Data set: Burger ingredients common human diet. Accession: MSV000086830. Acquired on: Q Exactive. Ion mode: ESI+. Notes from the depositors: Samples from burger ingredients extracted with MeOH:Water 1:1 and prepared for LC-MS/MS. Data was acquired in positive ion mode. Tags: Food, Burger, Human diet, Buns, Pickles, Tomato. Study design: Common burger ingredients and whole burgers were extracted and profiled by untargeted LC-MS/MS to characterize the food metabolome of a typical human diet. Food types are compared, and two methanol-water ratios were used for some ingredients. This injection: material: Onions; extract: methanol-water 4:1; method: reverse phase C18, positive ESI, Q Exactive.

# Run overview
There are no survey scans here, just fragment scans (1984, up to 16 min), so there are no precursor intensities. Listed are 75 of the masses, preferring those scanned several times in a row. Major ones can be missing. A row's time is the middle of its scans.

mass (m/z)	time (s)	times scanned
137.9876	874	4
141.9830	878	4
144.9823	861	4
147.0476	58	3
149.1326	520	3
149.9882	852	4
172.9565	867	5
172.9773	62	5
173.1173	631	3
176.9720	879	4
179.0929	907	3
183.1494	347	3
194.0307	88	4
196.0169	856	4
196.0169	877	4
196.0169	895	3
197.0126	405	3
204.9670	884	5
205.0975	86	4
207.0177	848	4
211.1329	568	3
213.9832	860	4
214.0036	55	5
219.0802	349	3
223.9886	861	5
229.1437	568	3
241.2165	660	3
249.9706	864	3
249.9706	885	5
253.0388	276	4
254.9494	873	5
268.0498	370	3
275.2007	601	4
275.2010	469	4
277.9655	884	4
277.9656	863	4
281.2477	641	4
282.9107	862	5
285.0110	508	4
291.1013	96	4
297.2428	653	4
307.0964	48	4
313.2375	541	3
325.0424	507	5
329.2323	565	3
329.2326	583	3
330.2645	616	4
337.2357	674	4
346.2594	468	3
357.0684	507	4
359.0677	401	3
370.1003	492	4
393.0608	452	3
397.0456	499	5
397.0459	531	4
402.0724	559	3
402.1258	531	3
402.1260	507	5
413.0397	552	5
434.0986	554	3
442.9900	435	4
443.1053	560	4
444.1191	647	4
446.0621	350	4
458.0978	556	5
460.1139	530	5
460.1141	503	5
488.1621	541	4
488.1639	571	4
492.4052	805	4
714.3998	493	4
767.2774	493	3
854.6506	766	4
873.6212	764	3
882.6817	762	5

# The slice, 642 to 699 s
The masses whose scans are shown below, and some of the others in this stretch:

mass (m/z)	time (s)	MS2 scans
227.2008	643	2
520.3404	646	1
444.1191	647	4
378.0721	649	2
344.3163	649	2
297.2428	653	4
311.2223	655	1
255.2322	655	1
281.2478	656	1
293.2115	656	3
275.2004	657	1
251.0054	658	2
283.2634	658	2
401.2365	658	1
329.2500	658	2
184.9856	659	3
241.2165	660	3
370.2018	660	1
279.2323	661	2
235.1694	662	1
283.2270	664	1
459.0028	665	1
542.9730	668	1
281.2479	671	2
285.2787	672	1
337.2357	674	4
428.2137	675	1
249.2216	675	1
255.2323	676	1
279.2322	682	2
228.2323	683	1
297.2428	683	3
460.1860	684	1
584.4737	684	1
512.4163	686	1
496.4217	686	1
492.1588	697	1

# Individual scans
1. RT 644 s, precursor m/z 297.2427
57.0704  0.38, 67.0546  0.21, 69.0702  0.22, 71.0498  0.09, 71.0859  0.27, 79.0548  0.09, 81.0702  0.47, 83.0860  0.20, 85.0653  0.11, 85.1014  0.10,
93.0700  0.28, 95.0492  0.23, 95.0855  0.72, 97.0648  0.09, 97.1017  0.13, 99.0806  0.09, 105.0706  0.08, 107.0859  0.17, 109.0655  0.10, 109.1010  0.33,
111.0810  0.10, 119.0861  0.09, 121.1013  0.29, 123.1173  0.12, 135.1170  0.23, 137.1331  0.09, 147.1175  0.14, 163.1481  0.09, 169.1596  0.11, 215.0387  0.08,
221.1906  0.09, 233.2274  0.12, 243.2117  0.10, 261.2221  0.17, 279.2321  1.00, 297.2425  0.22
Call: Ion formula C18H33O3+; adduct and structure open. (p = 1.00).
Peak assignments: 297.2425: C18H33O3+ precursor; 279.2321: C18H31O2+ (H2O lost); 261.2221: C18H29O+ (2 H2O lost); 243.2117: C18H27+ (3 H2O lost); 233.2274: C17H29+ (CH2O2 + H2O lost); 221.1906: C15H25O+ (C3H8O2 lost); 169.1596: C11H21O+; 163.1481: C12H19+; 147.1175: C11H15+; 137.1331: C10H17+; 135.1170: C10H15+; 123.1173: C9H15+; 121.1013: C9H13+; 119.0861: C9H11+; 111.0810: C7H11O+; 109.1010: C8H13+; 109.0655: C7H9O+; 107.0859: C8H11+; 105.0706: C8H9+; 99.0806: C6H11O+; 97.1017: C7H13+; 97.0648: C6H9O+; 95.0855: C7H11+; 95.0492: C6H7O+; 93.0700: C7H9+; 85.1014: C6H13+; 85.0653: C5H9O+; 83.0860: C6H11+; 81.0702: C6H9+; 79.0548: C6H7+; 71.0859: C5H11+; 71.0498: C4H7O+; 69.0702: C5H9+; 67.0546: C5H7+; 57.0704: C4H9+

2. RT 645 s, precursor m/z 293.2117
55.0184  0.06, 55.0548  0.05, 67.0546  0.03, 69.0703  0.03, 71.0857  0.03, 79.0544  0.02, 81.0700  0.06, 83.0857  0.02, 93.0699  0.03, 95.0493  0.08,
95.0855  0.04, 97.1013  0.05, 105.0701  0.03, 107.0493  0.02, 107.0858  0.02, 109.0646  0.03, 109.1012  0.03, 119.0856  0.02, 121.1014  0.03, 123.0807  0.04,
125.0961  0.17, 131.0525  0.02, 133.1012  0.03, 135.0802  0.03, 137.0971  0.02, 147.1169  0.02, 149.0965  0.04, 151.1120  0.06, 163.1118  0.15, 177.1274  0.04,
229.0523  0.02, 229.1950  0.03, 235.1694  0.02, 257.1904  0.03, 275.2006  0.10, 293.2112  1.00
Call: Ion formula C18H29O3+; adduct and structure open. (p = 1.00).
Peak assignments: 293.2112: C18H29O3+ precursor; 275.2006: C18H27O2+ (H2O lost); 257.1904: C18H25O+ (2 H2O lost); 235.1694: C15H23O2+ (C3H6O lost); 229.1950: C17H25+ (CH2O2 + H2O lost); 177.1274: C12H17O+; 163.1118: C11H15O+; 151.1120: C10H15O+; 149.0965: C10H13O+; 147.1169: C11H15+; 137.0971: C9H13O+; 135.0802: C9H11O+; 133.1012: C10H13+; 125.0961: C8H13O+; 123.0807: C8H11O+; 121.1014: C9H13+; 119.0856: C9H11+; 109.1012: C8H13+; 109.0646: C7H9O+; 107.0858: C8H11+; 107.0493: C7H7O+; 105.0701: C8H9+; 97.1013: C7H13+; 95.0855: C7H11+; 95.0493: C6H7O+; 93.0699: C7H9+; 83.0857: C6H11+; 81.0700: C6H9+; 79.0544: C6H7+; 71.0857: C5H11+; 69.0703: C5H9+; 67.0546: C5H7+; 55.0548: C4H7+; 55.0184: C3H3O+

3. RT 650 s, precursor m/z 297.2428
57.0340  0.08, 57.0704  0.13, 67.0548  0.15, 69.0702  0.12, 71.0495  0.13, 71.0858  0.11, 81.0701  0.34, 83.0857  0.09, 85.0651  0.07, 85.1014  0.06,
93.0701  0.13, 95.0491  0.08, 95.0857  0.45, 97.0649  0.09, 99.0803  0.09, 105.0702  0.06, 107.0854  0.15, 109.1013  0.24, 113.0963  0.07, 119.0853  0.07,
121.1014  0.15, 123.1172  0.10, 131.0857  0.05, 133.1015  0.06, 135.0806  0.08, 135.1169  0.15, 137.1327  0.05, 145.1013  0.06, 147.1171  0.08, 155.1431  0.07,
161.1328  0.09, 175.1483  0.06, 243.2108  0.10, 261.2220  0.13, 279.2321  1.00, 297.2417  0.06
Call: Ion formula C18H33O3+; adduct and structure open. (p = 1.00).
Peak assignments: 297.2417: C18H33O3+ precursor; 279.2321: C18H31O2+ (H2O lost); 261.2220: C18H29O+ (2 H2O lost); 243.2108: C18H27+ (3 H2O lost); 161.1328: C12H17+; 155.1431: C10H19O+; 147.1171: C11H15+; 145.1013: C11H13+; 137.1327: C10H17+; 135.1169: C10H15+; 135.0806: C9H11O+; 133.1015: C10H13+; 131.0857: C10H11+; 123.1172: C9H15+; 121.1014: C9H13+; 119.0853: C9H11+; 113.0963: C7H13O+; 109.1013: C8H13+; 107.0854: C8H11+; 105.0702: C8H9+; 99.0803: C6H11O+; 97.0649: C6H9O+; 95.0857: C7H11+; 95.0491: C6H7O+; 93.0701: C7H9+; 85.1014: C6H13+; 85.0651: C5H9O+; 83.0857: C6H11+; 81.0701: C6H9+; 71.0858: C5H11+; 71.0495: C4H7O+; 69.0702: C5H9+; 67.0548: C5H7+; 57.0704: C4H9+; 57.0340: C3H5O+

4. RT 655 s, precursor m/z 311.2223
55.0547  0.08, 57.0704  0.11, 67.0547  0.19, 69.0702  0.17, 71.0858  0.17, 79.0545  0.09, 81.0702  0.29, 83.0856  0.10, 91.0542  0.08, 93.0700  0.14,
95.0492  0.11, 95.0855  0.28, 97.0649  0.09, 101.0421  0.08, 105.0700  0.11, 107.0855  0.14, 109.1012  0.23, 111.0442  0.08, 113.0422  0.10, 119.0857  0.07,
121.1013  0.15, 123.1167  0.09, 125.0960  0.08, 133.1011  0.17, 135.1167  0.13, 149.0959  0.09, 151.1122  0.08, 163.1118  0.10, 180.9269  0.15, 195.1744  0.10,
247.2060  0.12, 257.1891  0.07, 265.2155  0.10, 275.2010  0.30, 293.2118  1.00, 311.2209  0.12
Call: Ion formula C18H31O4+; adduct and structure open. (p = 1.00).
Peak assignments: 311.2209: C18H31O4+ precursor; 293.2118: C18H29O3+ (H2O lost); 275.2010: C18H27O2+ (2 H2O lost); 247.2060: C17H27O+ (CH2O2 + H2O lost); 195.1744: C13H23O+; 163.1118: C11H15O+; 151.1122: C10H15O+; 149.0959: C10H13O+; 135.1167: C10H15+; 133.1011: C10H13+; 125.0960: C8H13O+; 123.1167: C9H15+; 121.1013: C9H13+; 119.0857: C9H11+; 111.0442: C6H7O2+; 109.1012: C8H13+; 107.0855: C8H11+; 105.0700: C8H9+; 97.0649: C6H9O+; 95.0855: C7H11+; 95.0492: C6H7O+; 93.0700: C7H9+; 91.0542: C7H7+; 83.0856: C6H11+; 81.0702: C6H9+; 79.0545: C6H7+; 71.0858: C5H11+; 69.0702: C5H9+; 67.0547: C5H7+; 57.0704: C4H9+; 55.0547: C4H7+

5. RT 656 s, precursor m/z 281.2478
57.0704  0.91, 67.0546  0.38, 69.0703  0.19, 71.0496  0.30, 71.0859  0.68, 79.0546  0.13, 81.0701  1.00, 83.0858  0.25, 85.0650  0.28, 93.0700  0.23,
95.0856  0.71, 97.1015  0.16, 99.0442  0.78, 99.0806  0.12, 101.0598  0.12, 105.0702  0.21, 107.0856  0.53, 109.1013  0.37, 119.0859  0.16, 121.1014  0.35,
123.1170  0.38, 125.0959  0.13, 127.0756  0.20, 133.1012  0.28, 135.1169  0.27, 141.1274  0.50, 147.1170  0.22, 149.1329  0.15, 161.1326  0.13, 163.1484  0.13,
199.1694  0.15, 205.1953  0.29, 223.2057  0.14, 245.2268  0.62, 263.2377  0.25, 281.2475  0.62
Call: Ion formula C18H33O2+; adduct and structure open. (p = 1.00).
Peak assignments: 281.2475: C18H33O2+ precursor; 263.2377: C18H31O+ (H2O lost); 245.2268: C18H29+ (2 H2O lost); 223.2057: C15H27O+ (C3H6O lost); 205.1953: C15H25+ (C3H8O2 lost); 199.1694: C12H23O2+ (C6H10 lost); 163.1484: C12H19+; 149.1329: C11H17+; 147.1170: C11H15+; 141.1274: C9H17O+; 135.1169: C10H15+; 133.1012: C10H13+; 127.0756: C7H11O2+; 125.0959: C8H13O+; 123.1170: C9H15+; 121.1014: C9H13+; 119.0859: C9H11+; 109.1013: C8H13+; 107.0856: C8H11+; 105.0702: C8H9+; 101.0598: C5H9O2+; 99.0806: C6H11O+; 99.0442: C5H7O2+; 97.1015: C7H13+; 95.0856: C7H11+; 93.0700: C7H9+; 85.0650: C5H9O+; 83.0858: C6H11+; 81.0701: C6H9+; 79.0546: C6H7+; 71.0859: C5H11+; 71.0496: C4H7O+; 69.0703: C5H9+; 67.0546: C5H7+; 57.0704: C4H9+

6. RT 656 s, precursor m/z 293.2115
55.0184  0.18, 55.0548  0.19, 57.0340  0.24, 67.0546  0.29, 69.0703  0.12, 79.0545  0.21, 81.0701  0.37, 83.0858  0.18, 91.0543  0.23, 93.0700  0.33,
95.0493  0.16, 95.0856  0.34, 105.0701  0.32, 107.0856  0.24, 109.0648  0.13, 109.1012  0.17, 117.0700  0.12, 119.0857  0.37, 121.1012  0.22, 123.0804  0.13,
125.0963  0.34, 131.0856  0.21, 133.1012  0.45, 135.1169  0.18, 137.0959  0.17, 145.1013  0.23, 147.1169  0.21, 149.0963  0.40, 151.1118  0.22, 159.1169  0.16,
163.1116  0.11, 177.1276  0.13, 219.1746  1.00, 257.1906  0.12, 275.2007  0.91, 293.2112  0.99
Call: Ion formula C18H29O3+; adduct and structure open. (p = 1.00).
Peak assignments: 293.2112: C18H29O3+ precursor; 275.2007: C18H27O2+ (H2O lost); 257.1906: C18H25O+ (2 H2O lost); 219.1746: C15H23O+ (C3H6O2 lost); 177.1276: C12H17O+; 163.1116: C11H15O+; 159.1169: C12H15+; 151.1118: C10H15O+; 149.0963: C10H13O+; 147.1169: C11H15+; 145.1013: C11H13+; 137.0959: C9H13O+; 135.1169: C10H15+; 133.1012: C10H13+; 131.0856: C10H11+; 125.0963: C8H13O+; 123.0804: C8H11O+; 121.1012: C9H13+; 119.0857: C9H11+; 117.0700: C9H9+; 109.1012: C8H13+; 109.0648: C7H9O+; 107.0856: C8H11+; 105.0701: C8H9+; 95.0856: C7H11+; 95.0493: C6H7O+; 93.0700: C7H9+; 91.0543: C7H7+; 83.0858: C6H11+; 81.0701: C6H9+; 79.0545: C6H7+; 69.0703: C5H9+; 67.0546: C5H7+; 57.0340: C3H5O+; 55.0548: C4H7+; 55.0184: C3H3O+

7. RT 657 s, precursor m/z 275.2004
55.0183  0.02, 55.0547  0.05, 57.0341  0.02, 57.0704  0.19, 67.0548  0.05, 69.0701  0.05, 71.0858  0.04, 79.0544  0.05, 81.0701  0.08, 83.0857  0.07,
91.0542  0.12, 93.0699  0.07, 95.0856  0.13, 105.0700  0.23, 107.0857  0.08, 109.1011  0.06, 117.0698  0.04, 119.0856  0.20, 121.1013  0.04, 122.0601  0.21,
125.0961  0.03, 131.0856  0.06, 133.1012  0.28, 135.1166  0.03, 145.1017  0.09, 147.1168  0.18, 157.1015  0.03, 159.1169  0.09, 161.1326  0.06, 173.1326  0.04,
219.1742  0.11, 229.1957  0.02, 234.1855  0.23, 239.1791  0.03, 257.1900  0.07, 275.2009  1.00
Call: Ion formula C18H27O2+; adduct and structure open. (p = 1.00). Likely class: Fatty Acyls.
Peak assignments: 275.2009: C18H27O2+ precursor; 257.1900: C18H25O+ (H2O lost); 239.1791: C18H23+ (2 H2O lost); 229.1957: C17H25+ (CH2O2 lost); 219.1742: C15H23O+ (C3H4O lost); 173.1326: C13H17+; 161.1326: C12H17+; 159.1169: C12H15+; 157.1015: C12H13+; 147.1168: C11H15+; 145.1017: C11H13+; 135.1166: C10H15+; 133.1012: C10H13+; 131.0856: C10H11+; 125.0961: C8H13O+; 121.1013: C9H13+; 119.0856: C9H11+; 117.0698: C9H9+; 109.1011: C8H13+; 107.0857: C8H11+; 105.0700: C8H9+; 95.0856: C7H11+; 93.0699: C7H9+; 91.0542: C7H7+; 83.0857: C6H11+; 81.0701: C6H9+; 79.0544: C6H7+; 71.0858: C5H11+; 69.0701: C5H9+; 67.0548: C5H7+; 57.0704: C4H9+; 57.0341: C3H5O+; 55.0547: C4H7+; 55.0183: C3H3O+

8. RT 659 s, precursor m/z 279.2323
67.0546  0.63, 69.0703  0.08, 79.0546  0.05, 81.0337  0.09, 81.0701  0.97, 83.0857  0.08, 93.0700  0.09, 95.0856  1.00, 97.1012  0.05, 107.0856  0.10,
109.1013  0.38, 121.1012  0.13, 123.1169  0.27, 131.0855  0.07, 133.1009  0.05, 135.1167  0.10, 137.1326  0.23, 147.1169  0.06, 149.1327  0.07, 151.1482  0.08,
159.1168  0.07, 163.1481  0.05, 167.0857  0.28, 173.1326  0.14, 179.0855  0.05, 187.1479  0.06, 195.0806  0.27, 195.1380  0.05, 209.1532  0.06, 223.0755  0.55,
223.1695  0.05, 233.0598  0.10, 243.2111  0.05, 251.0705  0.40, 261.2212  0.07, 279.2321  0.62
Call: Ion formula C18H31O2+; adduct and structure open. (p = 1.00).
Peak assignments: 279.2321: C18H31O2+ precursor; 261.2212: C18H29O+ (H2O lost); 243.2111: C18H27+ (2 H2O lost); 223.1695: C14H23O2+ (C4H8 lost); 209.1532: C13H21O2+ (C5H10 lost); 195.1380: C12H19O2+ (C6H12 lost); 163.1481: C12H19+; 151.1482: C11H19+; 149.1327: C11H17+; 147.1169: C11H15+; 137.1326: C10H17+; 135.1167: C10H15+; 133.1009: C10H13+; 131.0855: C10H11+; 123.1169: C9H15+; 121.1012: C9H13+; 109.1013: C8H13+; 107.0856: C8H11+; 97.1012: C7H13+; 95.0856: C7H11+; 93.0700: C7H9+; 83.0857: C6H11+; 81.0701: C6H9+; 81.0337: C5H5O+; 79.0546: C6H7+; 69.0703: C5H9+; 67.0546: C5H7+

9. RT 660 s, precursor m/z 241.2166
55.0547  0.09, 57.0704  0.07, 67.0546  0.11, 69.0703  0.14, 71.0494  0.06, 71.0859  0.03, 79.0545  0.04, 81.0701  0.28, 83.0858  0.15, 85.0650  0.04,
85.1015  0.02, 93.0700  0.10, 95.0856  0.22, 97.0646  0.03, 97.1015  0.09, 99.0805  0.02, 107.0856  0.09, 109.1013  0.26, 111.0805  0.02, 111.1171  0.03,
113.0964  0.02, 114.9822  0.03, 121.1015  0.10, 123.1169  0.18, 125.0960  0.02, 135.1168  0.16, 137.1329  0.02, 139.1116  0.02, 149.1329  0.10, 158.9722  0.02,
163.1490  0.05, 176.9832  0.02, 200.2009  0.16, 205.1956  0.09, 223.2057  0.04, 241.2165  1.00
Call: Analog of FA 16:1; mass difference -14.0157, -CH2. So [M+H]+ of C15H28O2. Likely change: one CH2 fewer (demethylated form or lower homolog). The formula is firmer than the structure.
Peak assignments: 241.2165: C15H29O2+ precursor; 223.2057: C15H27O+ (H2O lost); 163.1490: C12H19+; 139.1116: C9H15O+; 137.1329: C10H17+; 125.0960: C8H13O+; 123.1169: C9H15+; 121.1015: C9H13+; 113.0964: C7H13O+; 111.1171: C8H15+; 111.0805: C7H11O+; 109.1013: C8H13+; 107.0856: C8H11+; 99.0805: C6H11O+; 97.1015: C7H13+; 97.0646: C6H9O+; 95.0856: C7H11+; 93.0700: C7H9+; 85.1015: C6H13+; 85.0650: C5H9O+; 83.0858: C6H11+; 81.0701: C6H9+; 79.0545: C6H7+; 71.0859: C5H11+; 71.0494: C4H7O+; 69.0703: C5H9+; 67.0546: C5H7+; 57.0704: C4H9+; 55.0547: C4H7+

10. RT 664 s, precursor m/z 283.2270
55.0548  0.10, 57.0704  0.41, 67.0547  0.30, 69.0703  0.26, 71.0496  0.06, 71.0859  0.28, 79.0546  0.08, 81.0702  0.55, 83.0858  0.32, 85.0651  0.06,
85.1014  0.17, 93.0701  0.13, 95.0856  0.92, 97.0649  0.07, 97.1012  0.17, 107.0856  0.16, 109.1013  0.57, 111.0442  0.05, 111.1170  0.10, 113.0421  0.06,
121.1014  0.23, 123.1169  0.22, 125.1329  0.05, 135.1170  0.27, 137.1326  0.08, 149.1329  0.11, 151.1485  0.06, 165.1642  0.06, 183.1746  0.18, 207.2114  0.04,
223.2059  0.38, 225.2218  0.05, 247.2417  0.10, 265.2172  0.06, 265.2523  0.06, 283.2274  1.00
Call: Ion formula C17H31O3+; adduct and structure open. (p = 0.99).
Peak assignments: 283.2274: C17H31O3+ precursor; 265.2172: C17H29O2+ (H2O lost); 225.2218: C15H29O+ (C2H2O2 lost); 223.2059: C15H27O+ (C2H4O2 lost); 207.2114: C15H27+ (C2H4O3 lost); 183.1746: C12H23O+; 165.1642: C12H21+; 151.1485: C11H19+; 149.1329: C11H17+; 137.1326: C10H17+; 135.1170: C10H15+; 125.1329: C9H17+; 123.1169: C9H15+; 121.1014: C9H13+; 111.1170: C8H15+; 111.0442: C6H7O2+; 109.1013: C8H13+; 107.0856: C8H11+; 97.1012: C7H13+; 97.0649: C6H9O+; 95.0856: C7H11+; 93.0701: C7H9+; 85.1014: C6H13+; 85.0651: C5H9O+; 83.0858: C6H11+; 81.0702: C6H9+; 79.0546: C6H7+; 71.0859: C5H11+; 71.0496: C4H7O+; 69.0703: C5H9+; 67.0547: C5H7+; 57.0704: C4H9+; 55.0548: C4H7+

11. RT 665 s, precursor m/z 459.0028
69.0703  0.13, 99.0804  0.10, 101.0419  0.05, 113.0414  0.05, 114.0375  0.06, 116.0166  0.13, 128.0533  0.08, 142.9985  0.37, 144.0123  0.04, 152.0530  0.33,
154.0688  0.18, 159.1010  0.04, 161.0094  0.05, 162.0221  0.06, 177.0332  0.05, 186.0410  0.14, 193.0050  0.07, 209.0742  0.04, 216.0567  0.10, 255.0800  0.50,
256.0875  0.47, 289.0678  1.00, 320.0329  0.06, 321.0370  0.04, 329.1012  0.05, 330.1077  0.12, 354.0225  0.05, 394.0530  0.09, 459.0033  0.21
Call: Low-mass fragments fit 99.0804 C6H11O+, 69.0703 C5H9+. No confident formula. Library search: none.

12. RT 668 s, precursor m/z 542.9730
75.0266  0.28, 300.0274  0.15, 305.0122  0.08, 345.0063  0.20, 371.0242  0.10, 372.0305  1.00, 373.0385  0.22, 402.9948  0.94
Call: Formula candidates: C14H16NaO17S2+, score 0.09. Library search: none.

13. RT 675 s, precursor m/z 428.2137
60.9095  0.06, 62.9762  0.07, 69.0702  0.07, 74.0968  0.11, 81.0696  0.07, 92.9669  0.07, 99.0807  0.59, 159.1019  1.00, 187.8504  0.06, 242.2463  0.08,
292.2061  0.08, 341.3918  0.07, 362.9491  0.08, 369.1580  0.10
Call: Low-mass fragments fit 159.1019 C8H15O3+, 99.0807 C6H11O+, 81.0696 C6H9+, 74.0968 C4H12N+, 69.0702 C5H9+. Formula candidates: C17H34NO11+, score 0.35. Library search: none.

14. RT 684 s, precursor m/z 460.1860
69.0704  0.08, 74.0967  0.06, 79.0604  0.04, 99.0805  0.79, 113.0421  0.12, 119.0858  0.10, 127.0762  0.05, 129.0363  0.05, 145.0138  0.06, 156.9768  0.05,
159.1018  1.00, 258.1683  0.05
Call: Low-mass fragments fit 159.1018 C8H15O3+, 145.0138 C5H5O5+, 119.0858 C9H11+, 99.0805 C6H11O+, 74.0967 C4H12N+, 69.0704 C5H9+. No confident formula. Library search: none.

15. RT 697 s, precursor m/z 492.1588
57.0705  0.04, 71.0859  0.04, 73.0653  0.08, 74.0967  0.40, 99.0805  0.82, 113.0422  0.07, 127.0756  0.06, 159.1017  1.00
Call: Low-mass fragments fit 159.1017 C8H15O3+, 127.0756 C7H11O2+, 99.0805 C6H11O+, 74.0967 C4H12N+, 73.0653 C4H9O+. Formula candidates: C26H26N3O5S+, score 0.28. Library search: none.

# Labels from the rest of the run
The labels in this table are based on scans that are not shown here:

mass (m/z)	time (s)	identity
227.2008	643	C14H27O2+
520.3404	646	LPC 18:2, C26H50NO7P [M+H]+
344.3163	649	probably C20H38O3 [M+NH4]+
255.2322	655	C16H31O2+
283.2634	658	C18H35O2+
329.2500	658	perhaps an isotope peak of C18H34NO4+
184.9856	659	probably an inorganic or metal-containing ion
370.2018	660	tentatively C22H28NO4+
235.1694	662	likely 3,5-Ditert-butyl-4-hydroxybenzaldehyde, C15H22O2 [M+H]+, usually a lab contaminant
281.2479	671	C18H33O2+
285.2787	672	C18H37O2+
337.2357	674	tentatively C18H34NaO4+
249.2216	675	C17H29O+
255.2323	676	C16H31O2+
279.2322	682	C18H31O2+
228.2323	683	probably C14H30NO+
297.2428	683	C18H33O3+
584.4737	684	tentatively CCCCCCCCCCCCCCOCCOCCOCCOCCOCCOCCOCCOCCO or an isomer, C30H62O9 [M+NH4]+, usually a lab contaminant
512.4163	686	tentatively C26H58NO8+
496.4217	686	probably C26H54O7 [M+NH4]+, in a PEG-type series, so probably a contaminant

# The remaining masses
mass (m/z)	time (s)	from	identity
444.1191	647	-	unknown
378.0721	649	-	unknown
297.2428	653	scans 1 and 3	C18H33O3+
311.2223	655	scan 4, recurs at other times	C18H31O4+ (perhaps background, or a peak's tail)
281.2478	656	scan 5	C18H33O2+
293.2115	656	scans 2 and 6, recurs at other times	C18H29O3+ (perhaps background, or a peak's tail)
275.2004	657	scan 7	C18H27O2+
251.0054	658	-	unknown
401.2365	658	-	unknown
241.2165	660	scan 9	probably C15H28O2 [M+H]+
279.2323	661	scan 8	C18H31O2+
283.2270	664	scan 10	C17H31O3+
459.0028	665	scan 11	unknown
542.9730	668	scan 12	unknown
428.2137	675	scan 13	unknown
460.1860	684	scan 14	unknown
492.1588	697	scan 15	unknown